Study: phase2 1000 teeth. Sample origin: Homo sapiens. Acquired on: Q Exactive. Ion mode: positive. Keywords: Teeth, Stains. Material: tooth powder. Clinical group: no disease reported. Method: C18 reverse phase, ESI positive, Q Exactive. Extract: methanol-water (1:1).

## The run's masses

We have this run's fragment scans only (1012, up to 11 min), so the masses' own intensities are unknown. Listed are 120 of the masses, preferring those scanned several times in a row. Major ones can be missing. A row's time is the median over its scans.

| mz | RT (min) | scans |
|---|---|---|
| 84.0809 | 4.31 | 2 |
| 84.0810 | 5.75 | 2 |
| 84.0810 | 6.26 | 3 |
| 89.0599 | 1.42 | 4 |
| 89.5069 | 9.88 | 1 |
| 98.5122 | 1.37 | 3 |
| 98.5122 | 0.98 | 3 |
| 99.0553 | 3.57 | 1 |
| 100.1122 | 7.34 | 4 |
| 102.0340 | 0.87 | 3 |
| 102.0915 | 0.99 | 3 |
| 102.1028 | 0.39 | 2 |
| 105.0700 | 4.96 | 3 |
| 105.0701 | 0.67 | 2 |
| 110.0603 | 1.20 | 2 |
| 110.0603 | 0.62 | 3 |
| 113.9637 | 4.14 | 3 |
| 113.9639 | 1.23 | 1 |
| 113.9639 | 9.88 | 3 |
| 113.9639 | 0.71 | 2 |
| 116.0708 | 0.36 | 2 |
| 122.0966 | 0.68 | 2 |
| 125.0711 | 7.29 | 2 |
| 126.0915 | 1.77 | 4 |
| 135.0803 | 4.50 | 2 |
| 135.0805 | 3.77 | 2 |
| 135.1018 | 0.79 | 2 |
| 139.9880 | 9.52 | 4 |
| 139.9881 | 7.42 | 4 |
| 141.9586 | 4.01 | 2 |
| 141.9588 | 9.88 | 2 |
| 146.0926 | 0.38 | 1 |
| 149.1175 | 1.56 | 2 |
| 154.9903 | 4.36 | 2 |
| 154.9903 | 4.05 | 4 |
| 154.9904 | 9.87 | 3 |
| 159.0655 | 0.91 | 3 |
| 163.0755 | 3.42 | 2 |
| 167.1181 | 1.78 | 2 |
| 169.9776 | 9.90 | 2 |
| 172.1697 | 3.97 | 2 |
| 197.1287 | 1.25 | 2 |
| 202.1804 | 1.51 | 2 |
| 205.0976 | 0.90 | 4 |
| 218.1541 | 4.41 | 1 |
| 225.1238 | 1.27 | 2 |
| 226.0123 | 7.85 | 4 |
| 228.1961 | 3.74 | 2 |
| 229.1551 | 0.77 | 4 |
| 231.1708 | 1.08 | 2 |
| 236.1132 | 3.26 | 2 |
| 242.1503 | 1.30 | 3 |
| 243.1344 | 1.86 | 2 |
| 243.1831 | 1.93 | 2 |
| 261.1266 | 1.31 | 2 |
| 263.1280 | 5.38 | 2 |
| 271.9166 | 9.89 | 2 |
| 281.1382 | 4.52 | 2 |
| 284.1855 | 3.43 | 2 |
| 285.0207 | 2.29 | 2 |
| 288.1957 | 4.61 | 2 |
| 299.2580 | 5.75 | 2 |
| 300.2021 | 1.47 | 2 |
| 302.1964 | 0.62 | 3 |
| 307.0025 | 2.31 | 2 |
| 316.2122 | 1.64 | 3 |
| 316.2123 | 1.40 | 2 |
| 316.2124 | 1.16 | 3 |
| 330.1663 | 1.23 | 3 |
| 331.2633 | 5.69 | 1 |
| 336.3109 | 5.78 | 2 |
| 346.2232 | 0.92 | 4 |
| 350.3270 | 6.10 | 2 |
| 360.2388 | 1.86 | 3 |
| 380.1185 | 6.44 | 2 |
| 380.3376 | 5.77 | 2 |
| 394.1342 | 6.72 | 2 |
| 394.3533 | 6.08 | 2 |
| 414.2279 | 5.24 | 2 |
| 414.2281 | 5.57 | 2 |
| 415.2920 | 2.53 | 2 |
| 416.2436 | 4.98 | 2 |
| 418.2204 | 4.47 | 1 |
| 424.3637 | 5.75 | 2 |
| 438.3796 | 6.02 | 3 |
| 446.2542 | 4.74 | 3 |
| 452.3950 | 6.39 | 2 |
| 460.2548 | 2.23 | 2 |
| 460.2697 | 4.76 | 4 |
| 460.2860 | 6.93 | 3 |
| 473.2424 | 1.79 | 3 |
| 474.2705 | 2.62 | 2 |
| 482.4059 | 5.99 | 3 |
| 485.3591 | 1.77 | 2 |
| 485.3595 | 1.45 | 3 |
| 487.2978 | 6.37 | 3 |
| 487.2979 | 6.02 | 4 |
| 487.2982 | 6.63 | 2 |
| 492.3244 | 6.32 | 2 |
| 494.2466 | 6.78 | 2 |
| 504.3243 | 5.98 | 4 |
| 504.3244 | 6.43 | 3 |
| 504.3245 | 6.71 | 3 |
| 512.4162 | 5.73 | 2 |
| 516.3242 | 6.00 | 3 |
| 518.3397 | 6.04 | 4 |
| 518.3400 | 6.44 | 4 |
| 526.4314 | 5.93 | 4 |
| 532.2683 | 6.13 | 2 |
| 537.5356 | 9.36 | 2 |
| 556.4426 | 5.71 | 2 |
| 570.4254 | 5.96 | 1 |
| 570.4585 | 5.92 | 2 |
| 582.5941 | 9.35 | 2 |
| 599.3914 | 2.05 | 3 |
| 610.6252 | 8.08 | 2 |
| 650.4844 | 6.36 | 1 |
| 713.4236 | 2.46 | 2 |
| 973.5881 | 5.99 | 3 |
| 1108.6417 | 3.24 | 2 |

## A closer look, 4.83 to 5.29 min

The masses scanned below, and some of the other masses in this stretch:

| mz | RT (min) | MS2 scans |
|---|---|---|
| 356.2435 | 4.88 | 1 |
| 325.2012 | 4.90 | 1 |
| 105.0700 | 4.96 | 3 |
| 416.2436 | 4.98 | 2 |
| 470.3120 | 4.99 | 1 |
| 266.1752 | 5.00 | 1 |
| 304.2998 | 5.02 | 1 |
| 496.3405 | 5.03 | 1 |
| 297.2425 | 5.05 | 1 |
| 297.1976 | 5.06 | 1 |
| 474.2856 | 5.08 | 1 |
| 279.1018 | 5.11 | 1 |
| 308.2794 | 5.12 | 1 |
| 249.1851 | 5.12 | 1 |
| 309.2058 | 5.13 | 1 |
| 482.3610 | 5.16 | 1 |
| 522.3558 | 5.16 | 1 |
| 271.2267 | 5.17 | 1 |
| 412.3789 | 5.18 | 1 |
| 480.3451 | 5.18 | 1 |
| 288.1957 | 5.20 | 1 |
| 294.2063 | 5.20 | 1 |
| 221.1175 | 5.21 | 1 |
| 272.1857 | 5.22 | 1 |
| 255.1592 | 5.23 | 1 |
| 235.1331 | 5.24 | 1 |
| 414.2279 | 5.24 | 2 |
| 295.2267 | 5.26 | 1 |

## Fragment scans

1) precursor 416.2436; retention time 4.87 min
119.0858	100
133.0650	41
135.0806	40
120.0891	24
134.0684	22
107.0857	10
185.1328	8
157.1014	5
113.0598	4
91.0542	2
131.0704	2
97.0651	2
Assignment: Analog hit: Eplerenone | COC(=O)C1C=C2CC(=O)CCC2(C)C23OC2CC2(C)C(CCC24CCC(=O)O4)C13 | [M+NH4]+ | delta -15.9949 | -O. Ion C24H34NO5+, neutral C24H30O5. The scaffold is a hypothesis.
Fragment ions: 91.0542 = C7H7+; 107.0857 = C8H11+; 113.0598 = C6H9O2+; 119.0858 = C9H11+; 131.0704 = C6H11O3+; 133.0650 = C9H9O+; 135.0806 = C9H11O+

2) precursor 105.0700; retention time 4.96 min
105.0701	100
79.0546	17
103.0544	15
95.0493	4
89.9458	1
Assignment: The ion is C8H9+.

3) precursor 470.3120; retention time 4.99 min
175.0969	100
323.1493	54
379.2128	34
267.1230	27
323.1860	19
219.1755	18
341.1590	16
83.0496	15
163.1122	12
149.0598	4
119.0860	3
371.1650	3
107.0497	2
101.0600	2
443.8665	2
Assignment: Ion C25H44NO7+, likely [M+NH4]+ of C25H40O7; structure open.
Candidates for C25H40O7 [M+NH4]+, with the chance of each: CCC(=O)OCC(CO)(CO)COC(=O)CCc1cc(C(C)(C)C)c(O)c(C(C)(C)C)c1 (in silico) 0.20; none of these 0.80
Fragment ions: 83.0496 = C5H7O+; 149.0598 = C9H9O2+; 163.1122 = C11H15O+; 175.0969 = C8H15O4+; 219.1755 = C15H23O+; 267.1230 = C14H19O5+; 323.1860 = C18H27O5+; 341.1590 = C17H25O7+

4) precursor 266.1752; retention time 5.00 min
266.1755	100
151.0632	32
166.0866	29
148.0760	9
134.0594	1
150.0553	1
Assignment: Ion C15H24NO3+, likely [M+H]+ of C15H23NO3; structure open. Likely class: Benzene and substituted derivatives.
Candidates for C15H23NO3 [M+H]+, with the chance of each: 2-butoxyethyl 4-(dimethylamino)benzoate, CCCCOCCOC(=O)c1ccc(N(C)C)cc1 0.46; 6-hydroxyhexyl 4-(dimethylamino)benzoate, CN(C)c1ccc(C(=O)OCCCCCCO)cc1 0.23; none of these 0.31
Fragment ions: 148.0760 = C9H10NO+; 151.0632 = C8H9NO2+•; 166.0866 = C9H12NO2+; 266.1755 = precursor

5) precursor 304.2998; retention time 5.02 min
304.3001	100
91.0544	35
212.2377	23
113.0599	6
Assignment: [M]+ of C21H38N: Benzododecinium, CCCCCCCCCCCC[N+](C)(C)Cc1ccccc1, or an isomer much like it. Likely class: Benzene and substituted derivatives.
Fragment ions: 91.0544 = C7H7+; 212.2377 = C14H30N+ (loss of C7H8); 304.3001 = precursor

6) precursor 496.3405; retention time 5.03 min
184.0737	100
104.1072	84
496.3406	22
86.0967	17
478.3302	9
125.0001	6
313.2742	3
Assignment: Fragments are those of a lysophosphatidylcholine. Mass fits LPC 16:0, C24H50NO7P, as [M+H]+.
Fragment ions: 86.0967 = C5H12N+; 104.1072 = C5H14NO+; 125.0001 = C2H6O4P+; 184.0737 = C5H15NO4P+; 478.3302 = C24H49NO6P+ (loss of H2O); 496.3406 = precursor

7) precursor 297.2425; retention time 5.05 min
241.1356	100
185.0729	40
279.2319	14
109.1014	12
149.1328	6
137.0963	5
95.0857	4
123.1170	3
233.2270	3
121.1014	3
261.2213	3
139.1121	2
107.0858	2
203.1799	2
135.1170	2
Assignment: Ion C18H33O3+, likely [M+H]+ of C18H32O3; structure open. Much of the strong signal is not assigned to this ion.

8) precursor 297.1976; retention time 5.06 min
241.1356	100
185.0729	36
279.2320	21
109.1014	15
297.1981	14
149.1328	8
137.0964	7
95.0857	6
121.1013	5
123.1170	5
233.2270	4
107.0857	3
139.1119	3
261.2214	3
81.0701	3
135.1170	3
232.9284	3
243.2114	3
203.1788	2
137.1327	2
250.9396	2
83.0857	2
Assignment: Tentative composition C19H25N2O+. May be an in-source fragment.

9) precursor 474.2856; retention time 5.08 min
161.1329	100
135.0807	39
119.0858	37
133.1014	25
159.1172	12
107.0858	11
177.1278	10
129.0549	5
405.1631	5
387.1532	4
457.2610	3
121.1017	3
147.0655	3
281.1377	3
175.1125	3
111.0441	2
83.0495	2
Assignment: Ion C27H40NO6+, likely [M+NH4]+ of C27H36O6; structure open.
Fragment ions: 107.0858 = C8H11+; 119.0858 = C9H11+; 129.0549 = C6H9O3+; 133.1014 = C10H13+; 135.0807 = C9H11O+; 159.1172 = C12H15+; 161.1329 = C12H17+; 177.1278 = C12H17O+

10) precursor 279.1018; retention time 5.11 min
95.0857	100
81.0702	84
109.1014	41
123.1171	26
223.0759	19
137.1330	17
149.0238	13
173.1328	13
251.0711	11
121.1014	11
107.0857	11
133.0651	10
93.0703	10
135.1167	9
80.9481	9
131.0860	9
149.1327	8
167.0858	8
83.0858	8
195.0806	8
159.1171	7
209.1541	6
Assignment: Tentative composition C18H15O3+.

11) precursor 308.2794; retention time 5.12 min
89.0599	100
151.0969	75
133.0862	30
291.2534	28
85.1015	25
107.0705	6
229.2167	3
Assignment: [M+NH4]+ of C16H34O4; a weak lead is 2-[2-(2-decoxyethoxy)ethoxy]ethanol, CCCCCCCCCCOCCOCCOCCO or something close to it. Likely class: Organooxygen compounds.
Fragment ions: 85.1015 = C6H13+; 107.0705 = C4H11O3+; 151.0969 = C6H15O4+; 291.2534 = C16H35O4+ (loss of NH3)

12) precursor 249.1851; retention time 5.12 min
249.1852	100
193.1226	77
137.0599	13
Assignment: [M+H]+ of C16H24O2, probably 3',5'-Bis(tert-butyl)-4'-hydroxyacetophenone, CC(=O)c1cc(C(C)(C)C)c(O)c(C(C)(C)C)c1.
Candidates for C16H24O2 [M+H]+, with the chance of each: 3',5'-Bis(tert-butyl)-4'-hydroxyacetophenone, CC(=O)c1cc(C(C)(C)C)c(O)c(C(C)(C)C)c1 0.86; 1-(3,5-dibutyl-4-hydroxyphenyl)ethanone, CCCCc1cc(C(C)=O)cc(CCCC)c1O 0.04; none of these 0.10
Fragment ions: 137.0599 = C8H9O2+; 193.1226 = C12H17O2+ (*c1cc(C(C)=O)cc(C(C)(C)C)c1O); 249.1852 = precursor

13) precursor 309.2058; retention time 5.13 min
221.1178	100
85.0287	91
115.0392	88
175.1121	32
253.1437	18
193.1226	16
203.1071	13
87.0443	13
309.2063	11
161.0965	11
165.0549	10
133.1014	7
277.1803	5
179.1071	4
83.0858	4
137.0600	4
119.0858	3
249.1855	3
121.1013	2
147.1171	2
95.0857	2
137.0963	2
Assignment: The ion is C18H29O4+.
Fragment ions: 85.0287 = C4H5O2+; 87.0443 = C4H7O2+; 115.0392 = C5H7O3+; 133.1014 = C10H13+; 161.0965 = C11H13O+; 165.0549 = C9H9O3+; 175.1121 = C12H15O+; 193.1226 = C12H17O2+; 221.1178 = C13H17O3+ (loss of C5H12O); 253.1437 = C14H21O4+ (loss of C4H8); 277.1803 = C17H25O3+ (loss of CH4O); 309.2063 = precursor

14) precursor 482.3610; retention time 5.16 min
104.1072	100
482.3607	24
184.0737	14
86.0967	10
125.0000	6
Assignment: Probably LPC O-16:0, C24H52NO6P, as [M+H]+.
Fragment ions: 86.0967 = C5H12N+; 104.1072 = C5H14NO+; 125.0000 = C2H6O4P+; 184.0737 = C5H15NO4P+; 482.3607 = precursor

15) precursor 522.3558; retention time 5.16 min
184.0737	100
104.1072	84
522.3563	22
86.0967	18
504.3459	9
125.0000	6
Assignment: LPC 18:1, C26H52NO7P, [M+H]+; lysophosphatidylcholine by its class-specific fragments.
Fragment ions: 86.0967 = C5H12N+; 104.1072 = C5H14NO+; 125.0000 = C2H6O4P+; 184.0737 = C5H15NO4P+; 504.3459 = C26H51NO6P+ (loss of H2O); 522.3563 = precursor

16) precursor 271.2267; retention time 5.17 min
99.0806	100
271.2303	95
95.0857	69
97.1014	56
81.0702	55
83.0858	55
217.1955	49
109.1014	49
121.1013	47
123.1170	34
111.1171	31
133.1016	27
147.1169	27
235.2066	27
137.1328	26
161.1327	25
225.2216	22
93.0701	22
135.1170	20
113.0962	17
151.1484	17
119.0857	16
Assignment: Level 3: related to the [M+H]+ ion of 12-Hydroxy lauric acid, O=C(O)CCCCCCCCCCCO, with +C4H6 (+54.0470 Da). Formula C16H30O3, [M+H]+. The formula is firmer than the structure.
Fragment ions: 81.0702 = C6H9+; 83.0858 = C6H11+; 93.0701 = C7H9+; 95.0857 = C7H11+; 97.1014 = C7H13+; 99.0806 = C6H11O+; 109.1014 = C8H13+; 111.1171 = C8H15+; 113.0962 = C7H13O+; 121.1013 = C9H13+; 123.1170 = C9H15+; 133.1016 = C10H13+; 135.1170 = C10H15+; 137.1328 = C10H17+; 147.1169 = C11H15+; 151.1484 = C11H19+; 217.1955 = C16H25+ (loss of 3 H2O); 235.2066 = C16H27O+ (loss of 2 H2O); 271.2303 = precursor

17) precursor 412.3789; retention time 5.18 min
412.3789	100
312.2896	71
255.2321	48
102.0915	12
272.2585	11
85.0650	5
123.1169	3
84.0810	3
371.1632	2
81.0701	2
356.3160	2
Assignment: Ion C25H50NO3+, likely [M+H]+ of C25H49NO3; structure open. Likely class: Fatty Acyls.
Candidates for C25H49NO3 [M+H]+, with the chance of each: CCCCCCCCCCCCCC(=O)OCCN1C(C)(C)CC(O)CC1(C)C (in silico) 0.18; none of these 0.82
Fragment ions: 85.0650 = C5H9O+; 102.0915 = C5H12NO+; 123.1169 = C9H15+; 255.2321 = C16H31O2+; 272.2585 = C16H34NO2+; 312.2896 = C19H38NO2+; 412.3789 = precursor

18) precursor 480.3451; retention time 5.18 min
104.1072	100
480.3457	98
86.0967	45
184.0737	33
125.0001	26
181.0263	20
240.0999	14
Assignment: The ion is C24H51NO6P+. Likely class: Glycerophospholipids.
Fragment ions: 86.0967 = C5H12N+; 104.1072 = C5H14NO+; 125.0001 = C2H6O4P+; 181.0263 = C5H10O5P+; 184.0737 = C5H15NO4P+; 240.0999 = C8H19NO5P+; 480.3457 = precursor

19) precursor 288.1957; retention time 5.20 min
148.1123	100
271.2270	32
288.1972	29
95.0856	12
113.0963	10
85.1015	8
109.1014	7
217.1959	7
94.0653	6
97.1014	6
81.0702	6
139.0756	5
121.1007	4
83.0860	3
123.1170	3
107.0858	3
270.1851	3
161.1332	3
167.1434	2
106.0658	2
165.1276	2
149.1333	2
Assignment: Tentative composition C18H26NO2+. A better scan would help confirm this.
Fragment ions: 81.0702 = C6H9+; 85.1015 = C6H13+; 94.0653 = C6H8N+; 95.0856 = C7H11+; 97.1014 = C7H13+; 109.1014 = C8H13+; 113.0963 = C7H13O+; 139.0756 = C8H11O2+; 148.1123 = C10H14N+; 217.1959 = C16H25+ (loss of C2HNO2); 288.1972 = precursor

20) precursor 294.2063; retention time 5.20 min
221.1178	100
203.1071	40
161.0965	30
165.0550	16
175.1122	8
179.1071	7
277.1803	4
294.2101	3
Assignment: The ion is C17H28NO3+. Likely class: Benzene and substituted derivatives.
Fragment ions: 161.0965 = C11H13O+; 165.0550 = C9H9O3+; 175.1122 = C12H15O+; 179.1071 = C11H15O2+; 221.1178 = C13H17O3+ (loss of C4H11N); 294.2101 = precursor

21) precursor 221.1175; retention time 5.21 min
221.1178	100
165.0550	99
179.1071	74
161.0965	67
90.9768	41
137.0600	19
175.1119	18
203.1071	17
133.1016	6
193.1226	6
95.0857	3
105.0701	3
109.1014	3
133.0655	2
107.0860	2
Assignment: The ion is C13H17O3+.
Fragment ions: 133.1016 = C10H13+ (loss of C3H4O3); 137.0600 = C8H9O2+ (loss of C5H8O); 161.0965 = C11H13O+ (loss of C2H4O2); 165.0550 = C9H9O3+ (loss of C4H8); 175.1119 = C12H15O+ (loss of CH2O2); 179.1071 = C11H15O2+ (loss of C2H2O); 193.1226 = C12H17O2+ (loss of CO); 203.1071 = C13H15O2+ (loss of H2O); 221.1178 = precursor

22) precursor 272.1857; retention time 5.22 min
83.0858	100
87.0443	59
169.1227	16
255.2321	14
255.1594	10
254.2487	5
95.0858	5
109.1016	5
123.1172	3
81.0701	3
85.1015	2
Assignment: The ion is C14H26NO4+.
Fragment ions: 83.0858 = C6H11+; 87.0443 = C4H7O2+; 95.0858 = C7H11+; 109.1016 = C8H13+; 169.1227 = C10H17O2+; 255.1594 = C14H23O4+ (loss of NH3)

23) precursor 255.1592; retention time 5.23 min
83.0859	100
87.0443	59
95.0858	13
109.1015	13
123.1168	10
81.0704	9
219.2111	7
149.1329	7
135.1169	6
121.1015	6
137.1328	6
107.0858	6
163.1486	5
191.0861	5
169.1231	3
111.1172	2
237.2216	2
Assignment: Ion C14H23O4+, likely [M+H]+ of C14H22O4; structure open.
Candidates for C14H22O4 [M+H]+, with the chance of each: 6-(2-methylprop-2-enoyloxy)hexyl 2-methylprop-2-enoate, C=C(C)C(=O)OCCCCCCOC(=O)C(=C)C 0.47; 6-but-2-enoyloxyhexyl but-2-enoate, CC=CC(=O)OCCCCCCOC(=O)C=CC 0.13; C=C(C)C(=O)OCCC(C)CCOC(=O)C(=C)C 0.04; none of these 0.36
Fragment ions: 81.0704 = C6H9+; 83.0859 = C6H11+; 87.0443 = C4H7O2+; 95.0858 = C7H11+; 107.0858 = C8H11+; 109.1015 = C8H13+; 121.1015 = C9H13+; 123.1168 = C9H15+; 135.1169 = C10H15+; 137.1328 = C10H17+; 149.1329 = C11H17+; 163.1486 = C12H19+ (loss of C2H4O4)

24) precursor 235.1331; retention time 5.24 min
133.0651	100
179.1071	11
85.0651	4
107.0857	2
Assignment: The ion is C14H19O3+.
Fragment ions: 133.0651 = C9H9O+; 179.1071 = C11H15O2+ (loss of C3H4O)

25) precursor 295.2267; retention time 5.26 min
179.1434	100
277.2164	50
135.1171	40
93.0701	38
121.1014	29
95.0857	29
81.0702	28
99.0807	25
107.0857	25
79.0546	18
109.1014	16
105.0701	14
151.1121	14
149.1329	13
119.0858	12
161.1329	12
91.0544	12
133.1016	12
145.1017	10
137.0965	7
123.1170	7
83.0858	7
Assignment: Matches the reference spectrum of FA 18:3;O: C18H30O3, ion [M+H]+. Class: fatty acid.
Fragment ions: 79.0546 = C6H7+; 81.0702 = C6H9+; 83.0858 = C6H11+; 91.0544 = C7H7+; 93.0701 = C7H9+; 95.0857 = C7H11+; 99.0807 = C6H11O+; 105.0701 = C8H9+; 107.0857 = C8H11+; 109.1014 = C8H13+; 119.0858 = C9H11+; 121.1014 = C9H13+; 123.1170 = C9H15+; 133.1016 = C10H13+; 135.1171 = C10H15+; 137.0965 = C9H13O+; 145.1017 = C11H13+; 149.1329 = C11H17+; 151.1121 = C10H15O+; 161.1329 = C12H17+; 179.1434 = C12H19O+; 277.2164 = C18H29O2+ (loss of H2O)

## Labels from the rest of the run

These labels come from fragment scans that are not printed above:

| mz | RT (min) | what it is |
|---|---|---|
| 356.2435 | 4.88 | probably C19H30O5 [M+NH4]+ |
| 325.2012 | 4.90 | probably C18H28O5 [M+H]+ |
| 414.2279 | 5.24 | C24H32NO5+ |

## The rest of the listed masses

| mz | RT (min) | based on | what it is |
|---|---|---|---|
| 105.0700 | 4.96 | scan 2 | probably C8H9+ |
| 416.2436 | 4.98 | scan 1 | probably C24H30O5 [M+NH4]+ |
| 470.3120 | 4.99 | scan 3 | probably C25H40O7 [M+NH4]+ |
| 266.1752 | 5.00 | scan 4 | probably C15H23NO3 [M+H]+ |
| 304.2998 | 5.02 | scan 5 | Benzododecinium or an isomer, C21H38N [M]+, usually a lab contaminant |
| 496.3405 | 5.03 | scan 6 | LPC 16:0, C24H50NO7P [M+H]+ |
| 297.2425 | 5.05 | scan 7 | probably C18H32O3 [M+H]+ (the spectrum may be mixed) |
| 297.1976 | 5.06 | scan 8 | tentatively C19H25N2O+ |
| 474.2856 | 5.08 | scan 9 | probably C27H36O6 [M+NH4]+ |
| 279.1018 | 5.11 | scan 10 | tentatively C18H15O3+ |
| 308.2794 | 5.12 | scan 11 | tentatively 2-[2-(2-decoxyethoxy)ethoxy]ethanol or an isomer, C16H34O4 [M+NH4]+, usually a lab contaminant |
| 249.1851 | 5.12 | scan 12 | likely 3',5'-Bis(tert-butyl)-4'-hydroxyacetophenone, C16H24O2 [M+H]+, usually a lab contaminant |
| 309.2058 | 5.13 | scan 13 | C18H29O4+ |
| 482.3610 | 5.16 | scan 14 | likely LPC O-16:0, C24H52NO6P [M+H]+ |
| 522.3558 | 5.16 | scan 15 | LPC 18:1, C26H52NO7P [M+H]+ |
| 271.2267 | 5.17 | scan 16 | probably C16H30O3 [M+H]+ |
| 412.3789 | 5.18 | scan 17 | probably C25H49NO3 [M+H]+ |
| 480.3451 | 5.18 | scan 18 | C24H51NO6P+ |
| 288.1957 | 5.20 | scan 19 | tentatively C18H26NO2+ |
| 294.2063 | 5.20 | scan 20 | C17H28NO3+ |
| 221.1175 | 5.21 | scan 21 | C13H17O3+ |
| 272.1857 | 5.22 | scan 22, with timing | probably [M+NH4]+ of the molecule that gives 255.1592 (C14H22O4) |
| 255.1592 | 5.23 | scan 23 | probably C14H22O4 [M+H]+ |
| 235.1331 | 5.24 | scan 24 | C14H19O3+ |
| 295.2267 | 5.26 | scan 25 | putatively FA 18:3;O, C18H30O3 [M+H]+ |

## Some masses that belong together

- At 5.23 min, 2 masses probably come from one molecule, C14H22O4: 255.1592 [M+H]+ and 272.1857 [M+NH4]+.